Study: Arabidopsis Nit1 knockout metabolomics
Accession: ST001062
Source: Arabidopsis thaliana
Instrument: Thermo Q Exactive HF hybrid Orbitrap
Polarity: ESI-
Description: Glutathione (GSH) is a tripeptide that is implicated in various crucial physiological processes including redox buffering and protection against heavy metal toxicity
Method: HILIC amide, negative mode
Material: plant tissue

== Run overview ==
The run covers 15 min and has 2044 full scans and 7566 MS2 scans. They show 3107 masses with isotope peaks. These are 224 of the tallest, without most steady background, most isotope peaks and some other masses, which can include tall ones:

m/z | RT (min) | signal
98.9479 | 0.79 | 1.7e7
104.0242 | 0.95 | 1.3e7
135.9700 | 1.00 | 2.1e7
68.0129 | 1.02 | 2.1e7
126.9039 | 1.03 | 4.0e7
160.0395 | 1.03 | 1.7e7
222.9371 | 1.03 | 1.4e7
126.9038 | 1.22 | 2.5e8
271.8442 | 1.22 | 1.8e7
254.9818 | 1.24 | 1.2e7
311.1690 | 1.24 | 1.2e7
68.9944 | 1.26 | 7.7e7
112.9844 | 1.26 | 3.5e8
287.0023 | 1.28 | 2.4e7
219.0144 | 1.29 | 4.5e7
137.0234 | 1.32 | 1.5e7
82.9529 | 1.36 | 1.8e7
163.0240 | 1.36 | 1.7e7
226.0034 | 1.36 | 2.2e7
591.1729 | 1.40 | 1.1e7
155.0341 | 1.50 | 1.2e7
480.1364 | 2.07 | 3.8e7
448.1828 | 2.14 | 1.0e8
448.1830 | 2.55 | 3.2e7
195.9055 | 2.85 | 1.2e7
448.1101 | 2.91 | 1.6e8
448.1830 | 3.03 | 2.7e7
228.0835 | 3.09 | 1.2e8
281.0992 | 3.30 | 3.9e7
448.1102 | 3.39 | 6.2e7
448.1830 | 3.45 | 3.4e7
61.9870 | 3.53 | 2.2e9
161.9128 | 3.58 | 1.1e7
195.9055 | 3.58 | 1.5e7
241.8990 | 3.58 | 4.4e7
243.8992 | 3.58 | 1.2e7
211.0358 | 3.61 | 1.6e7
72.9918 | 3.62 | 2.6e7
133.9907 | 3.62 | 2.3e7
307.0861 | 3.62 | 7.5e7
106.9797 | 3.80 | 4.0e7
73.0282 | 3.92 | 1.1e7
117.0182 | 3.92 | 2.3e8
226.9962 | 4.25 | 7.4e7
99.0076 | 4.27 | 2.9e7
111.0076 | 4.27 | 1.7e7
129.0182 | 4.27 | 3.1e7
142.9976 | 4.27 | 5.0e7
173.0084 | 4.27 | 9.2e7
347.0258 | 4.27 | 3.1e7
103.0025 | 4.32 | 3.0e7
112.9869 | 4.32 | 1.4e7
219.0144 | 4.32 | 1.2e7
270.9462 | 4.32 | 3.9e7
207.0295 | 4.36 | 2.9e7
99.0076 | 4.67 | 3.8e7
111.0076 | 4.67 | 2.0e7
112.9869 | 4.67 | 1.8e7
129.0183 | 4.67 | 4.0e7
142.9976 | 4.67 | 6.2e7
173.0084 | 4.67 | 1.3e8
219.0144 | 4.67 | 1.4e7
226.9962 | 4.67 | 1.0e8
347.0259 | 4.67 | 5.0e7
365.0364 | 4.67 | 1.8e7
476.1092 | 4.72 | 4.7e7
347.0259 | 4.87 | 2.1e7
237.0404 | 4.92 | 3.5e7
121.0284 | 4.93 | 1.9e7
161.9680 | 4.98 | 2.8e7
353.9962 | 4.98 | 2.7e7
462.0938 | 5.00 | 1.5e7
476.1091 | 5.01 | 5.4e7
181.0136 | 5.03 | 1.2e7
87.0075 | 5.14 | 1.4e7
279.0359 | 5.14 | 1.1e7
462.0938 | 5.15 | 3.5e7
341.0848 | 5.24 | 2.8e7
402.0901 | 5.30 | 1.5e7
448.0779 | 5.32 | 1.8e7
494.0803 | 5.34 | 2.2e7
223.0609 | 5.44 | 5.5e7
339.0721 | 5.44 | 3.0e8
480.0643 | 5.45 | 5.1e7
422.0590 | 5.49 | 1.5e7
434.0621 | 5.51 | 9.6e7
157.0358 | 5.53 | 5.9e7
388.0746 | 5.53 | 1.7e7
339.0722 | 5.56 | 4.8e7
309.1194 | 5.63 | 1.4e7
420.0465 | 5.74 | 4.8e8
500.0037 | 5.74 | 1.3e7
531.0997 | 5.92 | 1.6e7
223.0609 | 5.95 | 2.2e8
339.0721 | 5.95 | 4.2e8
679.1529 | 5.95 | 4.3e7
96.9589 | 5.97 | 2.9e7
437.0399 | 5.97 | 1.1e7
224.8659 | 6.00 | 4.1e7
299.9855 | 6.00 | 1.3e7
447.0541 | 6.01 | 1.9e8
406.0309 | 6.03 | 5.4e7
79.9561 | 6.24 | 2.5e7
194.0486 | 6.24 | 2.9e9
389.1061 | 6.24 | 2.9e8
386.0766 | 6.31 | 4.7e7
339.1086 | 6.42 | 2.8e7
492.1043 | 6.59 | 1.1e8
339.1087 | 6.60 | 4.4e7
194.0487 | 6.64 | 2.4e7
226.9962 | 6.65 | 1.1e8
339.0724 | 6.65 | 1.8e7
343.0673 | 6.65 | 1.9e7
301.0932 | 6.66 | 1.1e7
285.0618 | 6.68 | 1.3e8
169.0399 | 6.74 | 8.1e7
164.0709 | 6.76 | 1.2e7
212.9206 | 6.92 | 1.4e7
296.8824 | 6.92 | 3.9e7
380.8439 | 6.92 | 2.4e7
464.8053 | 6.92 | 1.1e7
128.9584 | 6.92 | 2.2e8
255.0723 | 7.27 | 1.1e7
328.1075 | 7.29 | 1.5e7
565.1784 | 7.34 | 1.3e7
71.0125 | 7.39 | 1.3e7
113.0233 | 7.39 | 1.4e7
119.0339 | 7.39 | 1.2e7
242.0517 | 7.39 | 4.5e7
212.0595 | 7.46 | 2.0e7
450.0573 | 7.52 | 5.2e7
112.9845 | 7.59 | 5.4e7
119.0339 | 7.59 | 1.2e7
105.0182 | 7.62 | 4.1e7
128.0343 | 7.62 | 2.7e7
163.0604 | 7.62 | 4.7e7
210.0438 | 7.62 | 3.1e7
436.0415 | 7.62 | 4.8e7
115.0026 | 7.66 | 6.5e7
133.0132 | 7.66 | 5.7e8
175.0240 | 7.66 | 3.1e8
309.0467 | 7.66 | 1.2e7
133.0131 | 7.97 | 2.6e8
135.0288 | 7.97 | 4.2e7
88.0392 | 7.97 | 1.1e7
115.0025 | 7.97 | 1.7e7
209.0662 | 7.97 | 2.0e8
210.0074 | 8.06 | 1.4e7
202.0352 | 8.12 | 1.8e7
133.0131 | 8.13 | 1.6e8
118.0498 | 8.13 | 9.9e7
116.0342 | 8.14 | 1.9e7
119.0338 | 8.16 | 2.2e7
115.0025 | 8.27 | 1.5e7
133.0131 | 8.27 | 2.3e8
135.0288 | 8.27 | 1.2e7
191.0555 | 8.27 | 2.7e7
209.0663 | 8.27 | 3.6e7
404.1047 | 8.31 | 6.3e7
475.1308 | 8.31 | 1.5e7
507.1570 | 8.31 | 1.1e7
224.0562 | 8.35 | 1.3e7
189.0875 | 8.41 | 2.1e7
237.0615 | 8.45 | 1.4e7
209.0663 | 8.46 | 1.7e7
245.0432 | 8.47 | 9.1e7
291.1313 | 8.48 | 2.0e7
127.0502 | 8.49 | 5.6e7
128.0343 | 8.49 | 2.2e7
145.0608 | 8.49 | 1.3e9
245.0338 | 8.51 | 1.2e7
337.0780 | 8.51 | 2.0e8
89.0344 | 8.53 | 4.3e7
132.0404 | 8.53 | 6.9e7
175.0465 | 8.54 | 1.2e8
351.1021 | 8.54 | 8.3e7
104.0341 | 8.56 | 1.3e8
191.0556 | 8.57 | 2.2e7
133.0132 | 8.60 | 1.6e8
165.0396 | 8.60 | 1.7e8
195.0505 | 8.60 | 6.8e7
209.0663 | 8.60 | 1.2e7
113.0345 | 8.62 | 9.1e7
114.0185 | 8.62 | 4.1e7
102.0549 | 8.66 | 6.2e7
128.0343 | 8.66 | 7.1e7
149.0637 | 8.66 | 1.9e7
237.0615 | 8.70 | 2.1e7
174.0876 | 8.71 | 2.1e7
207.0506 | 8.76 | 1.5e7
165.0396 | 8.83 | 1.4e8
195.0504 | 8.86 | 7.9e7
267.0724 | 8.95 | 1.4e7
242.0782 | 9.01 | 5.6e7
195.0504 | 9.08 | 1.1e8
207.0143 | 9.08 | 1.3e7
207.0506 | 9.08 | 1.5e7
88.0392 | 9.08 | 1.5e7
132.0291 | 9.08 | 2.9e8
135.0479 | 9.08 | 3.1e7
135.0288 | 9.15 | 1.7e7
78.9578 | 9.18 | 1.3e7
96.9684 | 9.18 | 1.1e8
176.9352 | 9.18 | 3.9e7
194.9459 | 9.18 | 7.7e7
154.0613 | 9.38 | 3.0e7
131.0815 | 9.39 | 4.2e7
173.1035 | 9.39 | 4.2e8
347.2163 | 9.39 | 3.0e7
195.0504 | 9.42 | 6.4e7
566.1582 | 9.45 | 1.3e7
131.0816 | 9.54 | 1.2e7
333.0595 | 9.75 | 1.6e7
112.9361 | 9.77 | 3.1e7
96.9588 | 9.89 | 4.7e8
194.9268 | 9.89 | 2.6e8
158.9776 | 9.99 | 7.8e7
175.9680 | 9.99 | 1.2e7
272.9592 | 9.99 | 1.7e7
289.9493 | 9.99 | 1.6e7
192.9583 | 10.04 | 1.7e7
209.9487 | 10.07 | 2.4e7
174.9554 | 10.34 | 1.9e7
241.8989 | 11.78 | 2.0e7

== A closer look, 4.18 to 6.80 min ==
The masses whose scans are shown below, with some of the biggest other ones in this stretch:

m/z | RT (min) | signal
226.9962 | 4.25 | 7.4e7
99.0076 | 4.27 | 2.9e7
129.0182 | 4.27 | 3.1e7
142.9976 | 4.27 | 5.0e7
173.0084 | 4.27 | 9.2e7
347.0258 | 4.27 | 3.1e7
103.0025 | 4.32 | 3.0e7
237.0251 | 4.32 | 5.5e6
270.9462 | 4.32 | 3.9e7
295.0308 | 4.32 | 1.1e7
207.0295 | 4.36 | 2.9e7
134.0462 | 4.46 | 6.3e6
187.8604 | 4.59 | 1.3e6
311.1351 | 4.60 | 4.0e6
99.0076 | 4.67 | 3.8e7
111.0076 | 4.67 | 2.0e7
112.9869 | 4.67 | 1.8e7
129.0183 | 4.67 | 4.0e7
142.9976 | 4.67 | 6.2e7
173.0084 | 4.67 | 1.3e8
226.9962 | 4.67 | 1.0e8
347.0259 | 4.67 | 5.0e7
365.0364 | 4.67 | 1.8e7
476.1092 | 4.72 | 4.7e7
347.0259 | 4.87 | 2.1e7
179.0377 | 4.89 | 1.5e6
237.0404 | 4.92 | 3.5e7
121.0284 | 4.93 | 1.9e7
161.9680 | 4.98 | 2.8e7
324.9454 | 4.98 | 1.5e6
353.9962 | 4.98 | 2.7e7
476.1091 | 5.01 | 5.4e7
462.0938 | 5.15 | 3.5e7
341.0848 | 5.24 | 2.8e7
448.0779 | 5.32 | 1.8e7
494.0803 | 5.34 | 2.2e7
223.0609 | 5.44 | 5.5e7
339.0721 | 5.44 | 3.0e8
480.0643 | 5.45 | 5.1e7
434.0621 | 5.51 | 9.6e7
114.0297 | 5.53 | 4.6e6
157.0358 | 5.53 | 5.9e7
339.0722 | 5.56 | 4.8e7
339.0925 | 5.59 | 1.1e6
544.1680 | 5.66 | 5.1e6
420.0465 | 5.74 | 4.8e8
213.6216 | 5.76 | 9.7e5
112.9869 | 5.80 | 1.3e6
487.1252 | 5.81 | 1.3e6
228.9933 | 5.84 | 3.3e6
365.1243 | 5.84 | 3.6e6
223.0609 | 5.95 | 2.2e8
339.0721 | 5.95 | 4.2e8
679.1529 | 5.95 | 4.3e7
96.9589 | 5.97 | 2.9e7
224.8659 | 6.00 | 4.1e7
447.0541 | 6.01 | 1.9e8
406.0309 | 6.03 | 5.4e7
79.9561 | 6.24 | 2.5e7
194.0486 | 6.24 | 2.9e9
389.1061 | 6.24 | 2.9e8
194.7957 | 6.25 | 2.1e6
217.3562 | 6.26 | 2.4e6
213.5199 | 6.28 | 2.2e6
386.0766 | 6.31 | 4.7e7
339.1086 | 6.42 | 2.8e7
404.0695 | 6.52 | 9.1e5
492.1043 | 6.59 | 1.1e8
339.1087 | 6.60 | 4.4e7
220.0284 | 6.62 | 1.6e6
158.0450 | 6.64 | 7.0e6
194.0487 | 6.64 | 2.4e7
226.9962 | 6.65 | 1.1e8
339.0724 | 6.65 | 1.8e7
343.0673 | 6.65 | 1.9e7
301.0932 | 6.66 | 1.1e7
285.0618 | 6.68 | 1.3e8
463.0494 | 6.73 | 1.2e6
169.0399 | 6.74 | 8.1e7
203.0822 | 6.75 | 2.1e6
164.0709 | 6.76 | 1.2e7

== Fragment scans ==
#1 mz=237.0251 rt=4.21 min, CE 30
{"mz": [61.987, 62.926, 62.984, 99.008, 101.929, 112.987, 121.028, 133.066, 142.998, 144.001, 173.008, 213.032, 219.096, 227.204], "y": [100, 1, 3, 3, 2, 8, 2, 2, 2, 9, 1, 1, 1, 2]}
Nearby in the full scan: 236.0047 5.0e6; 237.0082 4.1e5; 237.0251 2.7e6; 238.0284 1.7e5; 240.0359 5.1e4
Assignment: Likely inorganic or metal-containing ion.

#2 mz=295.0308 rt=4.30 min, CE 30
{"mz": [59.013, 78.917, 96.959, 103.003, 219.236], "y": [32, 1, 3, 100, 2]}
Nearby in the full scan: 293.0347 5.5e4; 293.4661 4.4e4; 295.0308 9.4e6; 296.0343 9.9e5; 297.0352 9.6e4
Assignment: Best ion formula, uncertain: C9H11O11-. A better scan would help confirm this.
Peaks:
- 103.003: C3H3O4-
- 59.013: C2H3O2-
Possible structures for C9H12O11 [M-H]- (probability):
- 0.19 O=C1OC(O)(CO)C(=O)OC(O)(CO)C(=O)OC1CO
- 0.06 O=COC1OC(OC(C(=O)O)C(=O)O)C(O)C(O)C1O
- 0.75 not listed

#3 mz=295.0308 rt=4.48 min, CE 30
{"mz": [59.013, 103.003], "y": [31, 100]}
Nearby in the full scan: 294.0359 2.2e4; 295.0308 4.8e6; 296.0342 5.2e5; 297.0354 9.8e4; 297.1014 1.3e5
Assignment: Best ion formula, uncertain: C9H11O11-. A better scan would help confirm this.
Peaks:
- 103.003: C3H3O4-
- 59.013: C2H3O2-
Possible structures for C9H12O11 [M-H]- (probability):
- 0.10 O=C1OC(O)(CO)C(=O)OC(O)(CO)C(=O)OC1CO
- 0.05 O=COC1OC(OC(C(=O)O)C(=O)O)C(O)C(O)C1O
- 0.85 not listed

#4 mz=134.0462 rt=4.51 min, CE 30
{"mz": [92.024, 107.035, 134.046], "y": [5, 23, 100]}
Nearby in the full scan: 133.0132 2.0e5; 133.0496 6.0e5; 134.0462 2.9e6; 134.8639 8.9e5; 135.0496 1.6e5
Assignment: Tentatively Adenine, Nc1nc[nH]c2ncnc1-2 (C5H5N5, [M-H]-). A better scan would help confirm this.
Peaks:
- 134.046: C5H4N5- (precursor)
- 107.035: C4H3N4- loss of HCN
- 92.024: C4H2N3- loss of CH2N2
Possible structures for C5H5N5 [M-H]- (probability):
- 0.62 Adenine, Nc1nc[nH]c2ncnc1-2
- 0.05 3H-imidazo[4,5-b]pyrazin-5-amine, Nc1cnc2nc[nH]c2n1
- 0.04 2-Aminopurine, Nc1ncc2[nH]cnc2n1
- 0.04 4-amino-1H-imidazole-5-carboximidoyl isocyanide, [C-]#[N+]C(=N)c1[nH]cnc1N
- 0.25 not listed

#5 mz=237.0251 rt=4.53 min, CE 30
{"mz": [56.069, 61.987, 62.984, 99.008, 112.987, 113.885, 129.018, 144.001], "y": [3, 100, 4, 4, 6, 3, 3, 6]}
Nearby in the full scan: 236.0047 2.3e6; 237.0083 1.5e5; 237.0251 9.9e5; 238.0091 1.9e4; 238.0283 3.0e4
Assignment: Likely inorganic or metal-containing ion.

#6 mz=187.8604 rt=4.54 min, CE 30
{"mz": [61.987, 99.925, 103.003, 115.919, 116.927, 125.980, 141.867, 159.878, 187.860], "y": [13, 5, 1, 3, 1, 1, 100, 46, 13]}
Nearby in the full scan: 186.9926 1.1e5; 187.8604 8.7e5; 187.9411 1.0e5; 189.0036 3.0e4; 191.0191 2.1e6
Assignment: Likely inorganic or metal-containing ion.

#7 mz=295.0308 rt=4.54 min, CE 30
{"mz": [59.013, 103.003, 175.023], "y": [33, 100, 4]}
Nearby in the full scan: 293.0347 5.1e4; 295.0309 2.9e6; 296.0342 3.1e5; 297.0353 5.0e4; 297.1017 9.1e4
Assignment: Best ion formula, uncertain: C9H11O11-. A better scan would help confirm this.
Peaks:
- 175.023: C6H7O6-
- 103.003: C3H3O4-
- 59.013: C2H3O2-
Possible structures for C9H12O11 [M-H]- (probability):
- 0.17 O=COC1OC(OC(C(=O)O)C(=O)O)C(O)C(O)C1O
- 0.07 O=C1OC(O)(CO)C(=O)OC(O)(CO)C(=O)OC1CO
- 0.76 not listed

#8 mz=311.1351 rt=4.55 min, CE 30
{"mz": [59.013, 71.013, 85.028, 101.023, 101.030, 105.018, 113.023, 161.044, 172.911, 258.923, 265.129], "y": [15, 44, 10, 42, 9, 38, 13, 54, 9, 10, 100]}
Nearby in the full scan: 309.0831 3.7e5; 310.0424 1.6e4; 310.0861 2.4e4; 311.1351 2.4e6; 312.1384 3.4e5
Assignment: The ion is C12H23O9-.
Peaks:
- 161.044: C6H9O5-
- 113.023: C5H5O3-
- 105.018: C3H5O4-
- 101.023: C4H5O3-
- 85.028: C4H5O2-
- 71.013: C3H3O2-
- 59.013: C2H3O2-

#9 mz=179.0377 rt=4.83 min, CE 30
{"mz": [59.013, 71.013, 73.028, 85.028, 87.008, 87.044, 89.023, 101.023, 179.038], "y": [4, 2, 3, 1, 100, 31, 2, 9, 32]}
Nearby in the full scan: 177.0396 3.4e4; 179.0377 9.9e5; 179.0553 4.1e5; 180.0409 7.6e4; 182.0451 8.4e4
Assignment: Ion C6H11O4S-, likely [M-H]- of C6H12O4S; structure open.
Peaks:
- 179.038: C6H11O4S- (precursor)
- 101.023: C4H5O3- loss of C2H6OS
- 87.044: C4H7O2- loss of C2H4O2S
- 87.008: C3H3O3- loss of C3H8OS
Possible structures for C6H12O4S [M-H]- (probability):
- 0.43 1,3,4-trihydroxy-5-methylsulfanylpentan-2-one, CSCC(O)C(O)C(=O)CO
- 0.14 S5-methyl-5-thio-ribose, CSCC1OC(O)C(O)C1O
- 0.06 6-methylthiane-2,3,4,5-tetrol, CC1SC(O)C(O)C(O)C1O
- 0.04 5-methylsulfanylcyclopentane-1,2,3,4-tetrol, CSC1C(O)C(O)C(O)C1O
- 0.04 2-(hydroxymethyl)-5-methylsulfanyloxolane-3,4-diol, CSC1OC(CO)C(O)C1O
- 0.29 not listed

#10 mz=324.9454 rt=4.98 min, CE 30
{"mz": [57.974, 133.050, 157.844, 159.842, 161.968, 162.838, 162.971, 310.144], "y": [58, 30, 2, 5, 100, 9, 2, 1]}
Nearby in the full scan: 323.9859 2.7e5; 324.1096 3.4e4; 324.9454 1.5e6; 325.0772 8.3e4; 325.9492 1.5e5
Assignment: Likely inorganic or metal-containing ion.

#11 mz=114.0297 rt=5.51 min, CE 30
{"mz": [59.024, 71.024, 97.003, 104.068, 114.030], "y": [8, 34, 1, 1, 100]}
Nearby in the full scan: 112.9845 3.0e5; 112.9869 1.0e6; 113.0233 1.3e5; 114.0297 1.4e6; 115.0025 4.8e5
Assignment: Ion C3H4N3O2-, likely [M-H]- of C3H5N3O2; structure open.
Peaks:
- 114.030: C3H4N3O2- (precursor)
- 97.003: C3HN2O2- loss of NH3
- 71.024: C2H3N2O- loss of HNCO
Possible structures for C3H5N3O2 [M-H]- (probability):
- 0.32 1-Aminohydantoin, NN1CC(=O)NC1=O
- 0.68 not listed

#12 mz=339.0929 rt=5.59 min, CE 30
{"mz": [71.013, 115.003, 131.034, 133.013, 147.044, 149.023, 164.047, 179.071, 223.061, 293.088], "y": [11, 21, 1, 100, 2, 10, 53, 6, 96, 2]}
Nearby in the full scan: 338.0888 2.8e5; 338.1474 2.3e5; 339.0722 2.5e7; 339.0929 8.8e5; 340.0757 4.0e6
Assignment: The ion is C12H19O11-. Another ion of the same compound would help confirm this.
Peaks:
- 179.071: C10H11O3-
- 164.047: C9H8O3-•
- 149.023: C8H5O3-
- 133.013: C4H5O5-
- 115.003: C4H3O4-
- 71.013: C3H3O2-

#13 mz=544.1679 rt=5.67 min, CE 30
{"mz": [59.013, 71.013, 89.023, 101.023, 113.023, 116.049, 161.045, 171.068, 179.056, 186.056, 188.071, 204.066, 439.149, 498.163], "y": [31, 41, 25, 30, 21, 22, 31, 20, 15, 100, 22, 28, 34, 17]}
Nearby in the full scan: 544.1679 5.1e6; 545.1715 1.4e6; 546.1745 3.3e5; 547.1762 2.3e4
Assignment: The ion is C23H30NO14-.
Peaks:
- 188.071: C11H10NO2-
- 186.056: C11H8NO2-
- 179.056: C6H11O6-
- 171.068: C11H9NO-•
- 161.045: C6H9O5-
- 116.049: C8H6N-
- 113.023: C5H5O3-
- 101.023: C4H5O3-
- 89.023: C3H5O3-
- 71.013: C3H3O2-
- 59.013: C2H3O2-

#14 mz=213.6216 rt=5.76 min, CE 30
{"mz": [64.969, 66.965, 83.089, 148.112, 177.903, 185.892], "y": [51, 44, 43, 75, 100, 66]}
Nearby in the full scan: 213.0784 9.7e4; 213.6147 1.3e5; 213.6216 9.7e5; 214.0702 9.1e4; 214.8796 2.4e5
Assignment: Likely inorganic or metal-containing ion.

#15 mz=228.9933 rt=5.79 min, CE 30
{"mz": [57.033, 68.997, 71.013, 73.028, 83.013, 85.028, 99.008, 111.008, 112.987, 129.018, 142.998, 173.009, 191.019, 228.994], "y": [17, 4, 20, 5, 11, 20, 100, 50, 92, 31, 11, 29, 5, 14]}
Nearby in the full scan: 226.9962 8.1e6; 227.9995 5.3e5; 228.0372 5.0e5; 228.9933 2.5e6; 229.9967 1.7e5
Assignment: Ion C6H8ClO7-, likely [M-H]- of C6H9ClO7; structure open. The selected precursor is its M+2 isotope peak.

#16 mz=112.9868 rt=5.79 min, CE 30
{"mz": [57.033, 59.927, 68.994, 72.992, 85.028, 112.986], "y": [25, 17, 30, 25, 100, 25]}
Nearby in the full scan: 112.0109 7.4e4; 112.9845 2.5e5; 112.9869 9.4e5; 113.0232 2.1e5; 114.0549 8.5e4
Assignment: Small ions: 72.992 C2HO3-. Formula: undetermined. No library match.

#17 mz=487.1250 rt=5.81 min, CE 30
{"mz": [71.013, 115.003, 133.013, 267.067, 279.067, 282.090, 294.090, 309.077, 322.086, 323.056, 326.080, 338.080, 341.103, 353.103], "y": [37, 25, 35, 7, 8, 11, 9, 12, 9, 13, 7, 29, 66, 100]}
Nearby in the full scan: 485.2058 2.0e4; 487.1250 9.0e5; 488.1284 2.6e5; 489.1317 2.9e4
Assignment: The ion is C24H23O11-.

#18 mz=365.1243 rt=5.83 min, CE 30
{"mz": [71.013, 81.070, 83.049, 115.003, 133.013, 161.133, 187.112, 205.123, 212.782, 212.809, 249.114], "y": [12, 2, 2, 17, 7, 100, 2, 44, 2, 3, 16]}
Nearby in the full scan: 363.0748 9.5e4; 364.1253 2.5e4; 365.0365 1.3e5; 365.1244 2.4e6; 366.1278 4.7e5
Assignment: Ion C18H21O8-, likely [M-H]- of C18H22O8; structure open.
Peaks:
- 205.123: C13H17O2-
- 161.133: C12H17-
- 133.013: C4H5O5-
- 115.003: C4H3O4-
- 71.013: C3H3O2-

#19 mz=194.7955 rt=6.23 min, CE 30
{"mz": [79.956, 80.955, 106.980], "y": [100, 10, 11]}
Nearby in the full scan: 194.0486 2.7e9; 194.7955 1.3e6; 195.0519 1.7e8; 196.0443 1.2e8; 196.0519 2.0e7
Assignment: Likely inorganic or metal-containing ion. A better scan would help confirm this. The spectrum may be mixed.

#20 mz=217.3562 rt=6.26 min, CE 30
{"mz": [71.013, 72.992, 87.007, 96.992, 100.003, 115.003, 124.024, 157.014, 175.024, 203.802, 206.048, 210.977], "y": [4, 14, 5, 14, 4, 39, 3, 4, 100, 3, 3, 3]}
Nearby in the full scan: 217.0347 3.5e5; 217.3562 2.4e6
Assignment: Formula: undetermined. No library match.

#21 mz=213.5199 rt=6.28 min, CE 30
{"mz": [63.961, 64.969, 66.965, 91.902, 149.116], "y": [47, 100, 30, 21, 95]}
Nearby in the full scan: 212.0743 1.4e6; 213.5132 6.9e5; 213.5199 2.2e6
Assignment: Likely inorganic or metal-containing ion.

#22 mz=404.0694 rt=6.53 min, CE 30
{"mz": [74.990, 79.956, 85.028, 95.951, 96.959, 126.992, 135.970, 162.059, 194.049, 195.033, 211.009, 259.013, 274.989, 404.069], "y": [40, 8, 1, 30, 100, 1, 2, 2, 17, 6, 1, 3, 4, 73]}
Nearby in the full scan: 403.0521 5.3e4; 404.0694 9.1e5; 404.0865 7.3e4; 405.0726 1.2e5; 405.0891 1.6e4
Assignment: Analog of 4-Methylthiobutyl glucosinolate (CSCCCCC(=NOS(=O)(=O)O)SC1OC(CO)C(O)C(O)C1O); mass difference -15.9772, +O -S. Ion C12H22NO10S2-, neutral C12H23NO10S2. The link is tentative.
Peaks:
- 404.069: C12H22NO10S2- (precursor)
- 274.989: C6H11O8S2-
- 211.009: C6H11O4S2-
- 195.033: C6H11O5S-
- 162.059: C6H12NO2S-
- 96.959: HO4S-
- 85.028: C4H5O2-
- 74.990: C2H3OS-

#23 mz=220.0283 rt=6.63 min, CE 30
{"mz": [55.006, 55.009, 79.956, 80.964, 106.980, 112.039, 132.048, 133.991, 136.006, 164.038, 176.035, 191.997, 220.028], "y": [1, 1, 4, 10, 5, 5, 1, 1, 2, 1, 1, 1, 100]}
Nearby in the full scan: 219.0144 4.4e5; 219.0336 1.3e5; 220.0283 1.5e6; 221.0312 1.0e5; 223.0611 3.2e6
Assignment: The ion is C7H10NO5S-.
Peaks:
- 220.028: C7H10NO5S- (precursor)
- 191.997: C5H6NO5S- loss of C2H4
- 164.038: C5H10NO3S- loss of C2O2
- 136.006: C3H6NO3S- loss of C4H4O2
- 133.991: C3H4NO3S- loss of C4H6O2
- 132.048: C5H10NOS- loss of C2O4
- 112.039: C5H6NO2-
- 106.980: C2H3O3S-
- 80.964: HO3S-

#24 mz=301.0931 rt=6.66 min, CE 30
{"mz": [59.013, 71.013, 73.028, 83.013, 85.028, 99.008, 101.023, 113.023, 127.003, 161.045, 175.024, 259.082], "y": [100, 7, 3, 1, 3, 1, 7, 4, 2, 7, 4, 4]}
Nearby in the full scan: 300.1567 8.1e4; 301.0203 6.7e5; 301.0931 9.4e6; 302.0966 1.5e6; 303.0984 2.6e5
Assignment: The ion is C13H17O8-.
Peaks:
- 161.045: C6H9O5-
- 113.023: C5H5O3-
- 101.023: C4H5O3-
- 71.013: C3H3O2-
- 59.013: C2H3O2-

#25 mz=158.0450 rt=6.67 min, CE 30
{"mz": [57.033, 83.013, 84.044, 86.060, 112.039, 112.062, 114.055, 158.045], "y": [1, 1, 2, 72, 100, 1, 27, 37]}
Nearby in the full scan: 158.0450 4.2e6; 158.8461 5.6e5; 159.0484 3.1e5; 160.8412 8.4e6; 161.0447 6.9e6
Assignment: The ion is C6H8NO4-.
Peaks:
- 158.045: C6H8NO4- (precursor)
- 114.055: C5H8NO2- loss of CO2
- 112.039: C5H6NO2- loss of CH2O2
- 86.060: C4H8NO- loss of C2O3

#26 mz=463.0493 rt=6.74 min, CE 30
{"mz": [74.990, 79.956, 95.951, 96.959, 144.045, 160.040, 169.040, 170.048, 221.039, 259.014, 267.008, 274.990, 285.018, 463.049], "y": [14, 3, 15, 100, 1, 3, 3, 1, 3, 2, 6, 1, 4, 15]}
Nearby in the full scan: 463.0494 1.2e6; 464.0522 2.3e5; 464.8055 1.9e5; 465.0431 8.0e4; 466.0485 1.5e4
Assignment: Ion C16H19N2O10S2-, likely [M-H]- of C16H20N2O10S2; structure open.
Peaks:
- 463.049: C16H19N2O10S2- (precursor)
- 96.959: HO4S-
- 74.990: C2H3OS-
Possible structures for C16H20N2O10S2 [M-H]- (probability):
- 0.13 4-Hydroxy-3-indolylmethylglucosinolate, O=S(=O)(O)ON=C(Cc1c[nH]c2cccc(O)c12)SC1OC(CO)C(O)C(O)C1O
- 0.05 O=S(=O)(O)ON=C(Cc1cc2c(O)cccc2[nH]1)SC1OC(CO)C(O)C(O)C1O
- 0.03 O=S(=O)(O)ON=C(Cc1cn(O)c2ccccc12)SC1OC(CO)C(O)C(O)C1O
- 0.79 not listed

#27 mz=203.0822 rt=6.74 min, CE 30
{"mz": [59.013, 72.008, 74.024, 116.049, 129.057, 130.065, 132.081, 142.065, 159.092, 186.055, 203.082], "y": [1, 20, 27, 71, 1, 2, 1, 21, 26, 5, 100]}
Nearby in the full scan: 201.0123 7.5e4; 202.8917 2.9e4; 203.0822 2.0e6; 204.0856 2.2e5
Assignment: Tryptophan, C11H12N2O2, [M-H]-, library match (level 2). SMILES NC(Cc1c[nH]c2ccccc12)C(=O)O.
Peaks:
- 203.082: C11H11N2O2- (precursor)
- 186.055: C11H8NO2- loss of NH3
- 159.092: C10H11N2- loss of CO2
- 142.065: C10H8N- loss of CH3NO2
- 132.081: C9H10N- loss of C2HNO2
- 130.065: C9H8N- loss of C2H3NO2
- 116.049: C8H6N- loss of C3H5NO2
- 74.024: C2H4NO2- glycinate
- 72.008: C2H2NO2-

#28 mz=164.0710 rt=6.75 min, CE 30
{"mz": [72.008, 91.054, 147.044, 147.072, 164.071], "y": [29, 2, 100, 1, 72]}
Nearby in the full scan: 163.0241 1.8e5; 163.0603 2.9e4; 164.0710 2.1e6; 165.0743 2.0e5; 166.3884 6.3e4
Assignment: [M-H]- of C9H11NO2: Phenylalanine, NC(Cc1ccccc1)C(=O)O.
Peaks:
- 164.071: C9H10NO2- (precursor)
- 147.044: C9H7O2- loss of NH3
- 72.008: C2H2NO2- loss of C7H8
Possible structures for C9H11NO2 [M-H]- (probability):
- 0.97 Phenylalanine, NC(Cc1ccccc1)C(=O)O
- 0.03 not listed

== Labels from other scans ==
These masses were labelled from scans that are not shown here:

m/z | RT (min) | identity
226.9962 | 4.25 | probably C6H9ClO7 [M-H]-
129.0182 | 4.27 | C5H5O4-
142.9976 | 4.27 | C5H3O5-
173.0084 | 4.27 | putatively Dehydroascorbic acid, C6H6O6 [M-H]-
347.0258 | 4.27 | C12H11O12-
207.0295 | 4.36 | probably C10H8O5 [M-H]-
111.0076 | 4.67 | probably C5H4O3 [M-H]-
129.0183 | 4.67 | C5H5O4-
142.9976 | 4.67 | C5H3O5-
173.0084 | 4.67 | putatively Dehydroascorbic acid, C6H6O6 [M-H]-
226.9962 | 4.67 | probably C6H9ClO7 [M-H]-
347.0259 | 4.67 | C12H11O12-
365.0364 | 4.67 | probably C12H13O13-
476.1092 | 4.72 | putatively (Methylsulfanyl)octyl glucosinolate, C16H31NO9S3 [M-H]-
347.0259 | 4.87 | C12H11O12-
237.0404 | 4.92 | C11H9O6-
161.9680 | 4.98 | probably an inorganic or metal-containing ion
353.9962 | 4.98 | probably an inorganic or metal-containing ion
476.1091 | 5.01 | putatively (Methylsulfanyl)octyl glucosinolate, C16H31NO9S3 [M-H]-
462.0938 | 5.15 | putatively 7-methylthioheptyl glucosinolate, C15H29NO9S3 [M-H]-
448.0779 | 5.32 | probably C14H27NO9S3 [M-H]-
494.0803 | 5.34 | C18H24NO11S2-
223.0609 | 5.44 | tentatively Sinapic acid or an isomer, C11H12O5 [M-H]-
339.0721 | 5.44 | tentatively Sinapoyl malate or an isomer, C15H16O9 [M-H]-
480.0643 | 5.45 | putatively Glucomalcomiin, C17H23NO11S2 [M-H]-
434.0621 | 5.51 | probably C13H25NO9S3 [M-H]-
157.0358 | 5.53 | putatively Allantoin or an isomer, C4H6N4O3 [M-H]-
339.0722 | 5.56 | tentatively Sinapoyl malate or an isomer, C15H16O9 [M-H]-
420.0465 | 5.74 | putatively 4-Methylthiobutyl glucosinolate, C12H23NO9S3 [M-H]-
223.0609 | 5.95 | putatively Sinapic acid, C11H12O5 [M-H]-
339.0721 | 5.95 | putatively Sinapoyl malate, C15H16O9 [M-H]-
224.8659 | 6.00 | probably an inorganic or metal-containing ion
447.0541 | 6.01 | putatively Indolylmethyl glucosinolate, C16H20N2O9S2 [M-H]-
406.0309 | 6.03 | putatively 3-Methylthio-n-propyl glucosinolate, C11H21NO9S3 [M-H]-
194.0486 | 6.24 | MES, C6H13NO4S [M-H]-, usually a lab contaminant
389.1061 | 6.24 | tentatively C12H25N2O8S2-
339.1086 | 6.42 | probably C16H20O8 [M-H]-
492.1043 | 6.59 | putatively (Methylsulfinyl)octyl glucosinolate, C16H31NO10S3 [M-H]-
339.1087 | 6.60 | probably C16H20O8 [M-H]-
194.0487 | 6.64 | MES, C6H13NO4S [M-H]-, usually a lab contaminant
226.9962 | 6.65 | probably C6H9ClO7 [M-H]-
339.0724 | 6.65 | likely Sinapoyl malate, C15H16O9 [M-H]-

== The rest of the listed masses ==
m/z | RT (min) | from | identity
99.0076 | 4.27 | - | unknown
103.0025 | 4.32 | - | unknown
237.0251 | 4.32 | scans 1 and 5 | probably an inorganic or metal-containing ion
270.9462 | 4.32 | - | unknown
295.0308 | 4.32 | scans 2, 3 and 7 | tentatively C9H11O11-
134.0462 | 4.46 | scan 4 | tentatively Adenine, C5H5N5 [M-H]-
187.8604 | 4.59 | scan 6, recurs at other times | probably an inorganic or metal-containing ion (perhaps background, or a peak's tail)
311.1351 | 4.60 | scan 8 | C12H23O9-
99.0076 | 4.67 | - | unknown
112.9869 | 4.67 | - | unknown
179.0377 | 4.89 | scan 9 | probably C6H12O4S [M-H]-
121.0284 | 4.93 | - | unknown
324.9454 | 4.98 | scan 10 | probably an inorganic or metal-containing ion
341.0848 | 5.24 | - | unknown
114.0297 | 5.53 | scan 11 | probably C3H5N3O2 [M-H]-
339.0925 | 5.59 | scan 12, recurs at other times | probably C12H19O11- (perhaps background, or a peak's tail)
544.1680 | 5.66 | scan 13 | C23H30NO14-
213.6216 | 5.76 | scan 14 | probably an inorganic or metal-containing ion
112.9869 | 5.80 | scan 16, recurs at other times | unknown (perhaps background, or a peak's tail)
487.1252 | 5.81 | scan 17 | probably C24H23O11-
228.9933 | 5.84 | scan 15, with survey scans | probably an isotope peak of 226.9962
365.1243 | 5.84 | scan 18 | probably C18H22O8 [M-H]-
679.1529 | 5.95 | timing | probably [2M-H]- of the molecule that gives 339.0721 (putatively Sinapoyl malate)
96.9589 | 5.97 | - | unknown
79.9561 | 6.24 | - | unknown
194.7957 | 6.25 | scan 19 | probably an inorganic or metal-containing ion
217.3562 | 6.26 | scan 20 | unknown
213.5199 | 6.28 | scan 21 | probably an inorganic or metal-containing ion
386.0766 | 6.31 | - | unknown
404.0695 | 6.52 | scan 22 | C12H22NO10S2-
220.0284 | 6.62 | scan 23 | C7H10NO5S-
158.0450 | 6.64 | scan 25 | C6H8NO4-
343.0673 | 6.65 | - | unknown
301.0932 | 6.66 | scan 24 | C13H17O8-
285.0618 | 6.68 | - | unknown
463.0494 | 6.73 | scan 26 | probably C16H20N2O10S2 [M-H]-
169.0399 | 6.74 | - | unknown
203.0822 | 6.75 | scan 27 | putatively Tryptophan, C11H12N2O2 [M-H]-
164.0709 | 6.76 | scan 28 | Phenylalanine, C9H11NO2 [M-H]-

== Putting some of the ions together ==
- At 5.95 min, 2 masses probably come from one molecule, putatively Sinapoyl malate (C15H16O9): 339.0721 [M-H]- and 679.1529 [2M-H]-.